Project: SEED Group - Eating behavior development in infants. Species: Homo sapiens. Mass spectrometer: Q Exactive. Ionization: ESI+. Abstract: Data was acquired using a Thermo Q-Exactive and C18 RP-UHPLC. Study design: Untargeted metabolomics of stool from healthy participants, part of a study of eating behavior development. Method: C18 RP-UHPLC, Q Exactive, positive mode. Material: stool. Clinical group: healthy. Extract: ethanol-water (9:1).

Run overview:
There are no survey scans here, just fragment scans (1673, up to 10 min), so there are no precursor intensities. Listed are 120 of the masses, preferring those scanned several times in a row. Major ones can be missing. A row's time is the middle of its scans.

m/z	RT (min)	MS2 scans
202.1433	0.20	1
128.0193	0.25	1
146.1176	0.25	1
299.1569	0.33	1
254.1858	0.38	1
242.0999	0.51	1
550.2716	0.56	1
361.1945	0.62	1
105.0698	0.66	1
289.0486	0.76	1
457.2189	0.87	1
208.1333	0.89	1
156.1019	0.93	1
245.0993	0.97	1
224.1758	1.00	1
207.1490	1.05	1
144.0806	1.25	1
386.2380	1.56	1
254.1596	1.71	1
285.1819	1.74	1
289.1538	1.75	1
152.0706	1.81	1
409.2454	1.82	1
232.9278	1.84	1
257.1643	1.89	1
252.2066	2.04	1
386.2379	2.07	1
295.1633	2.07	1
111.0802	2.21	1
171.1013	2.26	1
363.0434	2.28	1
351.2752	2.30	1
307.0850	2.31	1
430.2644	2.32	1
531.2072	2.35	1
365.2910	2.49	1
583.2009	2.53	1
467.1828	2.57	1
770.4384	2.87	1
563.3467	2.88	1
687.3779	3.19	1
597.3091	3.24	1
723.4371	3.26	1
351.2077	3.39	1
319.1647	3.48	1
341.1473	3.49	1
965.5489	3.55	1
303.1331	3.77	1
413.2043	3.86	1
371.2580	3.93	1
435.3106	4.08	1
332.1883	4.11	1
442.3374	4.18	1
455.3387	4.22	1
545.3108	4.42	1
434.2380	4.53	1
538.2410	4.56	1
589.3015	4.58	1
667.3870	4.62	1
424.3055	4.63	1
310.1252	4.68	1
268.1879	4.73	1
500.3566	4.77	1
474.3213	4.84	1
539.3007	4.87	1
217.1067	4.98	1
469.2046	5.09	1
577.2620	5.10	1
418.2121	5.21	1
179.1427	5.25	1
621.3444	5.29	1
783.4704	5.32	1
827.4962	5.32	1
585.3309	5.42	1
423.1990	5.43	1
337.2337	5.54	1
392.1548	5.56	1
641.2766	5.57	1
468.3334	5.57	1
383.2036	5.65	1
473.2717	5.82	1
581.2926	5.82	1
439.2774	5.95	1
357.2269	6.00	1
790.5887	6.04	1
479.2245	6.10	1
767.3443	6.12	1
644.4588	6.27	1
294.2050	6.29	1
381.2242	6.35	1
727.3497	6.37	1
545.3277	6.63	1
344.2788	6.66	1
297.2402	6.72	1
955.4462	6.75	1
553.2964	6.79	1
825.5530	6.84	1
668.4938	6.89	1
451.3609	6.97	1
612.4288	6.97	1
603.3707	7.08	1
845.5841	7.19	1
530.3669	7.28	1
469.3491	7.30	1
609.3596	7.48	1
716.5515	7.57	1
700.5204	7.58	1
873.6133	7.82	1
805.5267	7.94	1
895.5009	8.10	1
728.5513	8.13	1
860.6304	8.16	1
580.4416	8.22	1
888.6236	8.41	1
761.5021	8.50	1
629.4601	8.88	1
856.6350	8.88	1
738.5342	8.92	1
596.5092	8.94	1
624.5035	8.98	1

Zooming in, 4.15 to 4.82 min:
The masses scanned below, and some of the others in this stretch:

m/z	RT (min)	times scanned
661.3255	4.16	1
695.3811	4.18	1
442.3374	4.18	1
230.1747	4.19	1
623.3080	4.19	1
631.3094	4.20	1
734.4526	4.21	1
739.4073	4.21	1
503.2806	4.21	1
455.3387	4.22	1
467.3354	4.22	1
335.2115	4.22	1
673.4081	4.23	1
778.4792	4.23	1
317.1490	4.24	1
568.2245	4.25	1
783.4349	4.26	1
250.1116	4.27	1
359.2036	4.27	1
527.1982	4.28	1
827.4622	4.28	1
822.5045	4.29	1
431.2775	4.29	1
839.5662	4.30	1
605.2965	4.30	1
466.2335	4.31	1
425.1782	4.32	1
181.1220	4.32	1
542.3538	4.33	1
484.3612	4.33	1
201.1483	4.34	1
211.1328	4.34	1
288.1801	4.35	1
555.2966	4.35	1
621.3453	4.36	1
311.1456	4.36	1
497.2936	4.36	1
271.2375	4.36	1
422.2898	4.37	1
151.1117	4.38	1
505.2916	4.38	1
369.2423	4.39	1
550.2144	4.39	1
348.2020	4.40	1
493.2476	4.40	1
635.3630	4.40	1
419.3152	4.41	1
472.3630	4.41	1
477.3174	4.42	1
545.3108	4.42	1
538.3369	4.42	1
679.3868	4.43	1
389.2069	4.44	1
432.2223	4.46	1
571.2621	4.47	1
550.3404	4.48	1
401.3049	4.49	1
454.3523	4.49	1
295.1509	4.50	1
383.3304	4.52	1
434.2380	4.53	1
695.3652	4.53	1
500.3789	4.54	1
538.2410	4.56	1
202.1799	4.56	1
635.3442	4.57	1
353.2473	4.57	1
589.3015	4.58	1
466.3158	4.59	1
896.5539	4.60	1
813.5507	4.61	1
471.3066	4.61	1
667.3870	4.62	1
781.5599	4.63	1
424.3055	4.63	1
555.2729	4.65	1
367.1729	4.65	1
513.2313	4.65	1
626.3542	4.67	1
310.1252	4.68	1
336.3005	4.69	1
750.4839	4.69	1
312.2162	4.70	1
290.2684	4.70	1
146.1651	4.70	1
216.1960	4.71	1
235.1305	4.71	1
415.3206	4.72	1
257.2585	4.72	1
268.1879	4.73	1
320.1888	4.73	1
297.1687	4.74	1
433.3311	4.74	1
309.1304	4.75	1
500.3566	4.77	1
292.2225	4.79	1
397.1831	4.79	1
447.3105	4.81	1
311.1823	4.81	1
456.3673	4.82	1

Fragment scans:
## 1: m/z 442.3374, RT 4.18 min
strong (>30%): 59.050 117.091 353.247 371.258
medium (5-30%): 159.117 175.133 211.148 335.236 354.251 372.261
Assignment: Ion formula C21H48NO8+; adduct and structure open. Another ion of the same compound would help confirm this. Much of the strong signal is not assigned to this ion.

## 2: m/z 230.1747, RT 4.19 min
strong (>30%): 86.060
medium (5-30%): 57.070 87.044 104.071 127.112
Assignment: Likely formula C12H23NO3 ([M+H]+, ion C12H24NO3+). Class: Carboxylic acids and derivatives.
Peak assignments: 127.112 C8H15O+; 104.071 C4H10NO2+; 87.044 C4H7O2+; 86.060 C4H8NO+; 57.070 C4H9+
Candidates for C12H23NO3 [M+H]+, with the chance of each: GABA-C8:0, CCCCCCCC(=O)NCCCC(=O)O: 0.23; Gly-C10:0, CCCCCCCCCC(=O)NCC(=O)O: 0.04; other: 0.73

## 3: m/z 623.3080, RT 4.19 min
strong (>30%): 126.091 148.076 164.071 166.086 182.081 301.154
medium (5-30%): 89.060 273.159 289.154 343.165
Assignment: Ion formula probably C33H43N4O8+. Another ion of the same compound would help confirm this.
Peak assignments: 343.165 C19H23N2O4+; 301.154 C17H21N2O3+; 289.154 C16H21N2O3+; 273.159 C16H21N2O2+; 182.081 C9H12NO3+; 166.086 C9H12NO2+; 164.071 C9H10NO2+; 148.076 C9H10NO+; 126.091 C7H12NO+

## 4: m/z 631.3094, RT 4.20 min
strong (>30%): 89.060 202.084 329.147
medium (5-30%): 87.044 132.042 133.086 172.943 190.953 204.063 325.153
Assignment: Likely formula C33H44N4O7 ([M+Na]+, ion C33H44N4NaO7+). Another ion of the same compound would help confirm this.
Peak assignments: 325.153 C17H22N2NaO3+; 204.063 C9H11NNaO3+; 202.084 C10H13NNaO2+; 132.042 C6H7NNaO+; 87.044 C4H7O2+

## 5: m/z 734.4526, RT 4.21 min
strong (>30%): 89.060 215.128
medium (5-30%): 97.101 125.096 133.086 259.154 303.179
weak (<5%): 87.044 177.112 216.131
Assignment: Likely formula C33H64O16 ([M+NH4]+, ion C33H68NO16+). This scan alone may not settle the call.
Peak assignments: 303.179 C15H27O6+; 259.154 C13H23O5+; 215.128 C11H19O4+; 177.112 C8H17O4+; 125.096 C8H13O+; 97.101 C7H13+; 89.060 C4H9O2+; 87.044 C4H7O2+

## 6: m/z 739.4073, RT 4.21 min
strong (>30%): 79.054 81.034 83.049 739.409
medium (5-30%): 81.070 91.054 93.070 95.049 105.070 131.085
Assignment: Comes out with scan 5, and the two masses fit one molecule, C33H64O16, as [M+NH4]+ there and [M+Na]+ here. The ion is then C33H64NaO16+.
Peak assignments: 739.409 C33H64NaO16+ precursor; 131.085 C10H11+; 105.070 C8H9+; 95.049 C6H7O+; 93.070 C7H9+; 91.054 C7H7+; 83.049 C5H7O+; 81.070 C6H9+; 81.034 C5H5O+; 79.054 C6H7+

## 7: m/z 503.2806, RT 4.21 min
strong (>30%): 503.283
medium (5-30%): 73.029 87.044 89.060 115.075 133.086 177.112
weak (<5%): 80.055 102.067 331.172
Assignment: Ion formula probably C23H44NaO10+. Another ion of the same compound would help confirm this.
Peak assignments: 503.283 C23H44NaO10+ precursor; 331.172 C14H28NaO7+; 177.112 C8H17O4+; 115.075 C6H11O2+; 89.060 C4H9O2+; 87.044 C4H7O2+; 73.029 C3H5O2+

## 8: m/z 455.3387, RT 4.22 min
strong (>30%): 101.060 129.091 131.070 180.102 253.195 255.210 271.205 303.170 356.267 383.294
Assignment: Small ions: 131.070 C6H11O3+, 129.091 C7H13O2+, 101.060 C5H9O2+. No confident formula. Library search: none.

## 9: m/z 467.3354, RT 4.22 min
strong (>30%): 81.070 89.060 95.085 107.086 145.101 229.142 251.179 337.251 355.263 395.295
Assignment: Ion formula probably C27H47O6+.
Peak assignments: 395.295 C27H39O2+; 355.263 C24H35O2+; 337.251 C24H33O+; 251.179 C19H23+; 145.101 C11H13+; 107.086 C8H11+; 95.085 C7H11+; 81.070 C6H9+

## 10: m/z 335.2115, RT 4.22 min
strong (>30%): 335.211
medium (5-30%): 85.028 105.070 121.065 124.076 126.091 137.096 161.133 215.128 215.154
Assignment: Ion formula C22H27N2O+; adduct and structure open. This scan alone may not settle the call.
Peak assignments: 335.211 C22H27N2O+ precursor; 215.154 C14H19N2+; 161.133 C12H17+; 137.096 C9H13O+; 126.091 C7H12NO+; 124.076 C7H10NO+; 121.065 C8H9O+; 105.070 C8H9+

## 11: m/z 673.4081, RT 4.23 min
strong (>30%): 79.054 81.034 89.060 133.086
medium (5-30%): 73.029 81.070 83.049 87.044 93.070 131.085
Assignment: Small ions: 131.085 C10H11+, 93.070 C7H9+, 89.060 C4H9O2+, 87.044 C4H7O2+, 83.049 C5H7O+, 81.070 C6H9+, 81.034 C5H5O+, 79.054 C6H7+, 73.029 C3H5O2+. No confident formula. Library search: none.

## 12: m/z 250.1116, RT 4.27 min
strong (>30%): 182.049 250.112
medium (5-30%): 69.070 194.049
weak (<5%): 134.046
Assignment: Tentatively N-(3-methylbut-2-enyl)-2-methylsulfanyl-7H-purin-6-amine, CSc1nc(NCC=C(C)C)c2[nH]cnc2n1 (C11H15N5S, [M+H]+).
Peak assignments: 250.112 C11H16N5S+ precursor; 194.049 C7H8N5S+ loss of C4H8; 182.049 C6H8N5S+ loss of C5H8; 134.046 C5H4N5+; 69.070 C5H9+
Candidates for C11H15N5S [M+H]+, with the chance of each: N-(3-methylbut-2-enyl)-2-methylsulfanyl-7H-purin-6-amine, CSc1nc(NCC=C(C)C)c2[nH]cnc2n1: 0.62; other: 0.38

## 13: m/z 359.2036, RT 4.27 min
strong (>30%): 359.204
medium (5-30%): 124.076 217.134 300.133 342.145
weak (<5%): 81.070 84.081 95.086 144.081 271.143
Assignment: Small ions: 144.081 C10H10N+, 124.076 C7H10NO+, 95.086 C7H11+, 84.081 C5H10N+, 81.070 C6H9+. No confident formula. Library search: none.

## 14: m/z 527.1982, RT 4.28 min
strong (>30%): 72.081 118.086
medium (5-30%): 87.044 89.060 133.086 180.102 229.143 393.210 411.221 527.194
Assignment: Small ions: 118.086 C5H12NO2+, 89.060 C4H9O2+, 87.044 C4H7O2+, 72.081 C4H10N+. Candidate ion formulas, none certain: C23H35N4O6S2+ 0.11. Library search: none.

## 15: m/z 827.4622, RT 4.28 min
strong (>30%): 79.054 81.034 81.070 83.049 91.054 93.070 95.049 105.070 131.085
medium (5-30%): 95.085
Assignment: Likely formula C37H72O18 ([M+Na]+, ion C37H72NaO18+). Another ion of the same compound would help confirm this.
Peak assignments: 131.085 C10H11+; 105.070 C8H9+; 95.085 C7H11+; 95.049 C6H7O+; 93.070 C7H9+; 91.054 C7H7+; 83.049 C5H7O+; 81.070 C6H9+; 81.034 C5H5O+; 79.054 C6H7+

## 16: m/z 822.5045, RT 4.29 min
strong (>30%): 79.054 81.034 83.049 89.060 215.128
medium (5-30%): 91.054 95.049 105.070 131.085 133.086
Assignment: Elutes with scan 15, and the two masses fit one molecule, C37H72O18, as [M+Na]+ there and [M+NH4]+ here. So this ion is probably C37H76NO18+.
Peak assignments: 215.128 C11H19O4+; 131.085 C10H11+; 105.070 C8H9+; 95.049 C6H7O+; 91.054 C7H7+; 89.060 C4H9O2+; 83.049 C5H7O+; 81.034 C5H5O+; 79.054 C6H7+
Candidates for C37H72O18 [M+NH4]+, with the chance of each: O=C(O)CCCCCCCC(=O)OCCOCCOCCOCCOCCOCCOCCOCCOCCOCCOCCOCCOCCOCCO (in silico): 0.14; other: 0.86

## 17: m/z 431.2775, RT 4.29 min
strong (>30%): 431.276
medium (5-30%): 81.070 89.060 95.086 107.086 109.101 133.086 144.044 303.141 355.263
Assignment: Small ions: 109.101 C8H13+, 107.086 C8H11+, 95.086 C7H11+, 89.060 C4H9O2+, 81.070 C6H9+. No confident formula. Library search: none.

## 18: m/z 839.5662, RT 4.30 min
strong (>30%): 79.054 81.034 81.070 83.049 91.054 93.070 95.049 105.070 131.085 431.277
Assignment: Ion formula probably C48H80NaO10+. This scan alone may not settle the call.
Peak assignments: 431.277 C24H40NaO5+; 131.085 C10H11+; 105.070 C8H9+; 95.049 C6H7O+; 93.070 C7H9+; 91.054 C7H7+; 83.049 C5H7O+; 81.070 C6H9+; 81.034 C5H5O+; 79.054 C6H7+

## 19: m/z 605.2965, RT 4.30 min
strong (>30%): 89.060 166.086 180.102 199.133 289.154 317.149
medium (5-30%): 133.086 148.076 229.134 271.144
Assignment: Likely formula C33H40N4O7 ([M+H]+, ion C33H41N4O7+). This scan alone may not settle the call.
Peak assignments: 317.149 C17H21N2O4+; 289.154 C16H21N2O3+; 271.144 C16H19N2O2+; 229.134 C14H17N2O+; 199.133 C11H19O3+; 180.102 C10H14NO2+; 166.086 C9H12NO2+; 148.076 C9H10NO+

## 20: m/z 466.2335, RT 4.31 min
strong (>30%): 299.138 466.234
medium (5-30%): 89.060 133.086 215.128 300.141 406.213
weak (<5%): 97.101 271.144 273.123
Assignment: Likely formula C26H31N3O5 ([M+H]+, ion C26H32N3O5+).
Peak assignments: 466.234 C26H32N3O5+ precursor; 406.213 C24H28N3O3+ loss of C2H4O2; 299.138 C17H19N2O3+; 271.144 C16H19N2O2+; 215.128 C11H19O4+; 97.101 C7H13+

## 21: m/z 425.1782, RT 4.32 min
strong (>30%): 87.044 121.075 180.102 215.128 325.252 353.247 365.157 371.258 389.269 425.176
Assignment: Neutral losses: C2H4O2 to 365.157. Small ions: 121.075 C7H9N2+, 87.044 C4H7O2+. No confident formula. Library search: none.

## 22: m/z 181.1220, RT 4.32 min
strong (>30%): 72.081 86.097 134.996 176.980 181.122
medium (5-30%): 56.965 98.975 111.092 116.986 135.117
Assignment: Neutral losses: CH2O2 to 135.117. Small ions: 135.117 C10H15+, 111.092 C6H11N2+, 86.097 C5H12N+, 72.081 C4H10N+. No confident formula. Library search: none.

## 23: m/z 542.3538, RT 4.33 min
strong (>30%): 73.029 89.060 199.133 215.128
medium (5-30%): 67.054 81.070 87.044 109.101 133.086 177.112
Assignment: Ion formula probably C25H52NO11+. This scan alone may not settle the call.
Peak assignments: 215.128 C11H19O4+; 199.133 C11H19O3+; 177.112 C8H17O4+; 109.101 C8H13+; 89.060 C4H9O2+; 87.044 C4H7O2+; 81.070 C6H9+; 73.029 C3H5O2+; 67.054 C5H7+

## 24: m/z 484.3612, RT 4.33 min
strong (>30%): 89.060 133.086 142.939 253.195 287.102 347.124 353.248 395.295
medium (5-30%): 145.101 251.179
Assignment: Small ions: 145.101 C11H13+, 89.060 C4H9O2+. No confident formula. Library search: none.

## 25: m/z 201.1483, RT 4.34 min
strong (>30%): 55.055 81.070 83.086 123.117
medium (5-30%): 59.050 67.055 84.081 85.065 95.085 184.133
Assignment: Likely formula C11H20O3 ([M+H]+, ion C11H21O3+).
Peak assignments: 123.117 C9H15+ loss of C2H6O3; 95.085 C7H11+; 85.065 C5H9O+; 83.086 C6H11+; 81.070 C6H9+; 67.055 C5H7+; 59.050 C3H7O+; 55.055 C4H7+

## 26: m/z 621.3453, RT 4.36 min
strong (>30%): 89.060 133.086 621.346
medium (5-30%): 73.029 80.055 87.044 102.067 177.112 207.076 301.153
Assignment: Ion formula probably C28H54NaO13+. Another ion of the same compound would help confirm this.
Peak assignments: 621.346 C28H54NaO13+ precursor; 177.112 C8H17O4+; 89.060 C4H9O2+; 87.044 C4H7O2+; 73.029 C3H5O2+

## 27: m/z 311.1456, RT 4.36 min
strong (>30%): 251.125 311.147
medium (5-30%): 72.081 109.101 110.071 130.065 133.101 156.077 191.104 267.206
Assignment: Ion formula probably C14H24NaO6+. This scan alone may not settle the call.
Peak assignments: 311.147 C14H24NaO6+ precursor; 251.125 C12H20NaO4+ loss of C2H4O2; 191.104 C10H16NaO2+; 109.101 C8H13+

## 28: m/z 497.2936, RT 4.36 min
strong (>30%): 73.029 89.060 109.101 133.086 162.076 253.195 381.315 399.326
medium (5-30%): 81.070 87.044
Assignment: Ion formula C27H45O6S+; adduct and structure open. This scan alone may not settle the call.
Peak assignments: 399.326 C27H43O2+ loss of H2O4S; 253.195 C19H25+; 109.101 C8H13+; 87.044 C4H7O2+; 81.070 C6H9+; 73.029 C3H5O2+

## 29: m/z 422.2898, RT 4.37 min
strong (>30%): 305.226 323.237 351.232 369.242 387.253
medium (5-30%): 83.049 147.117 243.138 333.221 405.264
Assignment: Tentatively 3a-7,12-diketo-cholanic-acid, CC(CCC(=O)O)C1CCC2C3C(=O)CC4CC(O)CCC4(C)C3CC(=O)C12C or a related isomer (C24H36O5, [M+NH4]+).
Peak assignments: 405.264 C24H37O5+ loss of NH3; 387.253 C24H35O4+ loss of H2O + NH3; 369.242 C24H33O3+ loss of 2 H2O + NH3; 351.232 C24H31O2+; 333.221 C24H29O+; 323.237 C23H31O+; 305.226 C23H29+; 147.117 C11H15+; 83.049 C5H7O+
Candidates for C24H36O5 [M+NH4]+, with the chance of each: 3a-7,12-diketo-cholanic-acid, CC(CCC(=O)O)C1CCC2C3C(=O)CC4CC(O)CCC4(C)C3CC(=O)C12C: 0.33; 3alpha-Hydroxy-1,7-dioxo-5beta-cholan-24-oic Acid, CC(CCC(=O)O)C1CCC2C3C(=O)CC4CC(O)CC(=O)C4(C)C3CCC12C: 0.05; CC(CCC(=O)O)C1CCC2C3CC(=O)C4CC(=O)CCC4(C)C3CC(O)C12C: 0.03; other: 0.59

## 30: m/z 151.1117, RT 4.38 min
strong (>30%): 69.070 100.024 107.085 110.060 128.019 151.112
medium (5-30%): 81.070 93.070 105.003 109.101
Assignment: Ion formula C10H15O+; adduct and structure open. Much of the strong signal is not assigned to this ion.

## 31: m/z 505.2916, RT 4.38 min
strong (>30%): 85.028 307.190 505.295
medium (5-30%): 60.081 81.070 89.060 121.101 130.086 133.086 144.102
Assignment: Ion formula probably C30H42NaO5+. Another ion of the same compound would help confirm this.
Peak assignments: 505.295 C30H42NaO5+ precursor; 307.190 C18H27O4+; 121.101 C9H13+; 85.028 C4H5O2+; 81.070 C6H9+

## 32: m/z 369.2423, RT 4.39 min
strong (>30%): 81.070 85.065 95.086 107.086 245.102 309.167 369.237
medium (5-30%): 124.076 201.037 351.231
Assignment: Neutral losses: H2O to 351.231. Small ions: 124.076 C7H10NO+, 107.086 C8H11+, 95.086 C7H11+, 85.065 C5H9O+, 81.070 C6H9+. No confident formula. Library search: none.

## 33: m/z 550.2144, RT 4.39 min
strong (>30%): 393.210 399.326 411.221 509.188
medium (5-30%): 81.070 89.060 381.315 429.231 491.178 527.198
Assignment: Small ions: 89.060 C4H9O2+, 81.070 C6H9+. No confident formula. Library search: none.

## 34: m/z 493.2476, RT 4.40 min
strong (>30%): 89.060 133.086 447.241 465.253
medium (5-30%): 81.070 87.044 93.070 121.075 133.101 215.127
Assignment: Ion formula probably C22H38NO11+. What was isolated is the M+1 isotope of that ion.

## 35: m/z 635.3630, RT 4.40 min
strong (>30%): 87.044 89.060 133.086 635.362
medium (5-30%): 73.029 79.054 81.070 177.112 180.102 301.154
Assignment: Small ions: 89.060 C4H9O2+, 87.044 C4H7O2+, 81.070 C6H9+, 79.054 C6H7+, 73.029 C3H5O2+. No confident formula. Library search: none.

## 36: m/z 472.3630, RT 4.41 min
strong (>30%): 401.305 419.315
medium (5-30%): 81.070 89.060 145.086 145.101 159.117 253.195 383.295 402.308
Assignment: Likely formula C26H46O6 ([M+NH4]+, ion C26H50NO6+). Class: Steroids and steroid derivatives.
Peak assignments: 419.315 C26H43O4+ loss of 2 H2O + NH3; 401.305 C26H41O3+; 383.295 C26H39O2+; 253.195 C19H25+; 159.117 C12H15+; 145.101 C11H13+; 145.086 C7H13O3+; 81.070 C6H9+
Candidates for C26H46O6 [M+NH4]+, with the chance of each: 27-Norcholestanehexol, CC(CCC(O)C(O)CO)C1CCC2C3C(O)CC4CC(O)CCC4(C)C3CC(O)C12C: 0.44; other: 0.56

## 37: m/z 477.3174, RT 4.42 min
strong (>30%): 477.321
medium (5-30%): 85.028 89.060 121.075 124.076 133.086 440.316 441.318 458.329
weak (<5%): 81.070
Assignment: Comes out with scan 36, and the two masses fit one molecule, C26H46O6, as [M+NH4]+ there and [M+Na]+ here. Without that clue: Small ions: 124.076 C7H10NO+, 121.075 C7H9N2+, 89.060 C4H9O2+, 85.028 C4H5O2+, 81.070 C6H9+. No confident formula. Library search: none.

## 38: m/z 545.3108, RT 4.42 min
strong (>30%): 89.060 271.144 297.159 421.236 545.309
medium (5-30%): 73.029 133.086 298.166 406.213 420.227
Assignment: Ion formula probably C31H45O8+. This scan alone may not settle the call. Much of the strong signal is not assigned to this ion.

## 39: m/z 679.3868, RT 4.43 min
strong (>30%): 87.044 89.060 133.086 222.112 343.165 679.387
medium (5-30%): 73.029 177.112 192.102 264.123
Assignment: Likely formula C31H60O14 ([M+Na]+, ion C31H60NaO14+). Another ion of the same compound would help confirm this.
Peak assignments: 679.387 C31H60NaO14+ precursor; 177.112 C8H17O4+; 89.060 C4H9O2+; 87.044 C4H7O2+; 73.029 C3H5O2+

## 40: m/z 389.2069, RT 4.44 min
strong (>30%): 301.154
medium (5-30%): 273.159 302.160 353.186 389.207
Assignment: Ion formula probably C21H29N2O5+.
Peak assignments: 389.207 C21H29N2O5+ precursor; 353.186 C21H25N2O3+ loss of 2 H2O; 301.154 C17H21N2O3+ loss of C4H8O2; 273.159 C16H21N2O2+

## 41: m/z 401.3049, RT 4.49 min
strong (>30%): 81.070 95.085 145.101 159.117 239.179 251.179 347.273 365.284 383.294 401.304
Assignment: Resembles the [M+H]+ spectrum of Alfaxalone (CC(=O)C1CCC2C3CCC4CC(O)CCC4(C)C3C(=O)CC12C, m/z 333.2424); the precursor differs by +C5H8. Ion C26H41O3+, neutral C26H40O3. The link is tentative.
Peak assignments: 401.304 C26H41O3+ precursor; 383.294 C26H39O2+ loss of H2O; 365.284 C26H37O+ loss of 2 H2O; 347.273 C26H35+ loss of 3 H2O; 239.179 C18H23+; 159.117 C12H15+; 145.101 C11H13+; 95.085 C7H11+; 81.070 C6H9+

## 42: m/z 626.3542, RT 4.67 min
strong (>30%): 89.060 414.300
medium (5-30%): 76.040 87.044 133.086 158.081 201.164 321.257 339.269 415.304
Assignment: Likely formula C32H51NO11 ([M+H]+, ion C32H52NO11+).
Peak assignments: 414.300 C26H40NO3+; 339.269 C24H35O+; 321.257 C24H33+; 201.164 C15H21+; 158.081 C7H12NO3+; 89.060 C4H9O2+; 87.044 C4H7O2+; 76.040 C2H6NO2+
Candidates for C32H51NO11 [M+H]+, with the chance of each: Glycochenodeoxycholic acid 3-glucuronide, CC(CCC(=O)NCC(=O)O)C1CCC2C3C(O)CC4CC(OC5OC(C(=O)O)C(O)C(O)C5O)CCC4(C)C3CCC12C: 0.17; CC(CCC(=O)NCC(=O)O)C1CCC2C3CCC4CC(OC5OC(C(=O)O)C(O)C(O)C5O)CCC4(C)C3CC(O)C12C (in silico): 0.12; other: 0.71

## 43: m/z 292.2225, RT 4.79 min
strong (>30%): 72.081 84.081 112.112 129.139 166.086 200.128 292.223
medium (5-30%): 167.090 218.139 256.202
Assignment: Ion formula probably C13H30N3O4+.
Peak assignments: 292.223 C13H30N3O4+ precursor; 256.202 C13H26N3O2+ loss of 2 H2O; 218.139 C10H20NO4+ loss of C3H10N2; 200.128 C10H18NO3+; 129.139 C7H17N2+; 112.112 C7H14N+; 84.081 C5H10N+; 72.081 C4H10N+

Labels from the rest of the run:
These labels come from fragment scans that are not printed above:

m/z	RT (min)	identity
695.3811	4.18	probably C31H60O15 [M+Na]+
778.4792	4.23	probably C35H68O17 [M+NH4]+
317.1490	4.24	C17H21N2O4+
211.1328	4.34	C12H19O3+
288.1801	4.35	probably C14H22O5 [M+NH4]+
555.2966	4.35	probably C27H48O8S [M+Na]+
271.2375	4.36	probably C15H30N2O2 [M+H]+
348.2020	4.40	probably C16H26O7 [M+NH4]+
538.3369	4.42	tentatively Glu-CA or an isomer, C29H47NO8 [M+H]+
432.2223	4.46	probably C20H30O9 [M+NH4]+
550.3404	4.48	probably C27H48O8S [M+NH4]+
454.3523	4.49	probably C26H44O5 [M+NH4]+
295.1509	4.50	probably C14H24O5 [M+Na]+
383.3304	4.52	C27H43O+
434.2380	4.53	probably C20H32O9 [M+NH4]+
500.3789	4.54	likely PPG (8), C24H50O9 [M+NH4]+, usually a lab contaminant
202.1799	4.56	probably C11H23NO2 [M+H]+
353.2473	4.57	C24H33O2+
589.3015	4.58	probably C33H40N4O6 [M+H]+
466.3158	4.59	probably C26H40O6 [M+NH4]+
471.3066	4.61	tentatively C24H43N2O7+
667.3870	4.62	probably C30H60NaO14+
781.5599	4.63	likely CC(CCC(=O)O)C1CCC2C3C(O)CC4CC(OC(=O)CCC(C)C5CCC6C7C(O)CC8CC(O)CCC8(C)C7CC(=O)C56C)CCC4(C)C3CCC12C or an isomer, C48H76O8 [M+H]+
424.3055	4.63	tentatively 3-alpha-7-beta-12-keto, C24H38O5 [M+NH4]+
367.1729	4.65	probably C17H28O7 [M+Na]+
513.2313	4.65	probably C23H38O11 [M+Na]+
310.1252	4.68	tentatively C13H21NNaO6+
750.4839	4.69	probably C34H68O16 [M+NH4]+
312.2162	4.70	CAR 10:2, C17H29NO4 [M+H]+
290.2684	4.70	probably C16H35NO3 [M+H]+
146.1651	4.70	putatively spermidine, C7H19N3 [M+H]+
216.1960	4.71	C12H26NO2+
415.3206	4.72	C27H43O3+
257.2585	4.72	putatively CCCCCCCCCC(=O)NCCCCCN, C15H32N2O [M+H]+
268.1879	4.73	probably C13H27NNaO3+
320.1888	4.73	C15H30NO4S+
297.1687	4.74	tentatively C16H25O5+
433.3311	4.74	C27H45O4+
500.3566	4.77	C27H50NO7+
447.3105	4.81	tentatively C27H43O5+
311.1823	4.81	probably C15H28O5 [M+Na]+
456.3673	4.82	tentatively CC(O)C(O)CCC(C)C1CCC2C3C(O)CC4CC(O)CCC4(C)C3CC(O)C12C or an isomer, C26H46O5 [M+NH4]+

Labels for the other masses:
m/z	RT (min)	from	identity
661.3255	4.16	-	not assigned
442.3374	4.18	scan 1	probably C21H48NO8+ (the spectrum may be mixed)
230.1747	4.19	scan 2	probably C12H23NO3 [M+H]+
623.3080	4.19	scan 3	tentatively C33H43N4O8+
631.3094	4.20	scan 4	probably C33H44N4O7 [M+Na]+
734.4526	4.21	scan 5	probably C33H64O16 [M+NH4]+
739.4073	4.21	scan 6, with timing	probably [M+Na]+ of the molecule that gives 734.4526 (C33H64O16)
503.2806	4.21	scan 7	tentatively C23H44NaO10+
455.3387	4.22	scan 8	not assigned
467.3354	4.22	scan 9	tentatively C27H47O6+
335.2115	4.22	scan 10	probably C22H27N2O+
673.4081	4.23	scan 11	not assigned
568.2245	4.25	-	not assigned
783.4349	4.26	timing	probably [M+Na]+ of the molecule that gives 778.4792 (C35H68O17)
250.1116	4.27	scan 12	tentatively N-(3-methylbut-2-enyl)-2-methylsulfanyl-7H-purin-6-amine, C11H15N5S [M+H]+
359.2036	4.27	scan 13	not assigned
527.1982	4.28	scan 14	not assigned
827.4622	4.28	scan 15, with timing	probably [M+Na]+ of the molecule that gives 822.5045 (C37H72O18)
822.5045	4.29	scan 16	probably C37H72O18 [M+NH4]+
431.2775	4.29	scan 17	not assigned
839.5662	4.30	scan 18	tentatively C48H80NaO10+
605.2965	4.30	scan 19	probably C33H40N4O7 [M+H]+
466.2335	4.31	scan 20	probably C26H31N3O5 [M+H]+
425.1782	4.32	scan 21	not assigned
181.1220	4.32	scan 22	not assigned
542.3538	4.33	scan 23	tentatively C25H52NO11+
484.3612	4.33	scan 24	not assigned
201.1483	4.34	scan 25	probably C11H20O3 [M+H]+
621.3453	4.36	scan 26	tentatively C28H54NaO13+
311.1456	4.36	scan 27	tentatively C14H24NaO6+
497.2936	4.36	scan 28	probably C27H45O6S+
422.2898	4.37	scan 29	tentatively 3a-7,12-diketo-cholanic-acid or an isomer, C24H36O5 [M+NH4]+
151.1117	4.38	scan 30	probably C10H15O+ (the spectrum may be mixed)
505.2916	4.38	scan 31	tentatively C30H42NaO5+
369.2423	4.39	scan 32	not assigned
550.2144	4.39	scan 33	not assigned
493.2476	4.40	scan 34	perhaps an isotope peak of C22H38NO11+
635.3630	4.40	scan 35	not assigned
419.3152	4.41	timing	probably [M+H-2H2O]+ of the molecule that gives 472.3630 (C26H46O6)
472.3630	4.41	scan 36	probably C26H46O6 [M+NH4]+
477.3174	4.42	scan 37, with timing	probably [M+Na]+ of the molecule that gives 472.3630 (C26H46O6)
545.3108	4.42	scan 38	tentatively C31H45O8+ (the spectrum may be mixed)
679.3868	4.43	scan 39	probably C31H60O14 [M+Na]+
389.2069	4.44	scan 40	tentatively C21H29N2O5+
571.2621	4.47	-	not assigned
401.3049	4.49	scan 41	probably C26H40O3 [M+H]+
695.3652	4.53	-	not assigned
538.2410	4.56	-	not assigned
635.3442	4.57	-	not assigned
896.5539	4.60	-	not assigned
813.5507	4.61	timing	probably [2M+H]+ of the molecule that gives 424.3055 (tentatively 3-alpha-7-beta-12-keto)
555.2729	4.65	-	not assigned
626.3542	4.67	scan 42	probably C32H51NO11 [M+H]+
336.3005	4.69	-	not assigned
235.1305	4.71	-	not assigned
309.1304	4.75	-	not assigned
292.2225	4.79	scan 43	tentatively C13H30N3O4+
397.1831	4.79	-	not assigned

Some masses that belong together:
- At 4.21 min, 2 masses probably come from one molecule, C33H64O16: 734.4526 [M+NH4]+ and 739.4073 [M+Na]+.
- At 4.23 min, 2 masses probably come from one molecule, C35H68O17: 778.4792 [M+NH4]+ and 783.4349 [M+Na]+.
- At 4.29 min, 2 masses probably come from one molecule, C37H72O18: 822.5045 [M+NH4]+ and 827.4622 [M+Na]+.
- At 4.41 min, 3 masses probably come from one molecule, C26H46O6: 472.3630 [M+NH4]+, 477.3174 [M+Na]+ and 419.3152 [M+H-2H2O]+.
- At 4.63 min, 2 masses probably come from one molecule, tentatively 3-alpha-7-beta-12-keto (C24H38O5): 424.3055 [M+NH4]+ and 813.5507 [2M+H]+.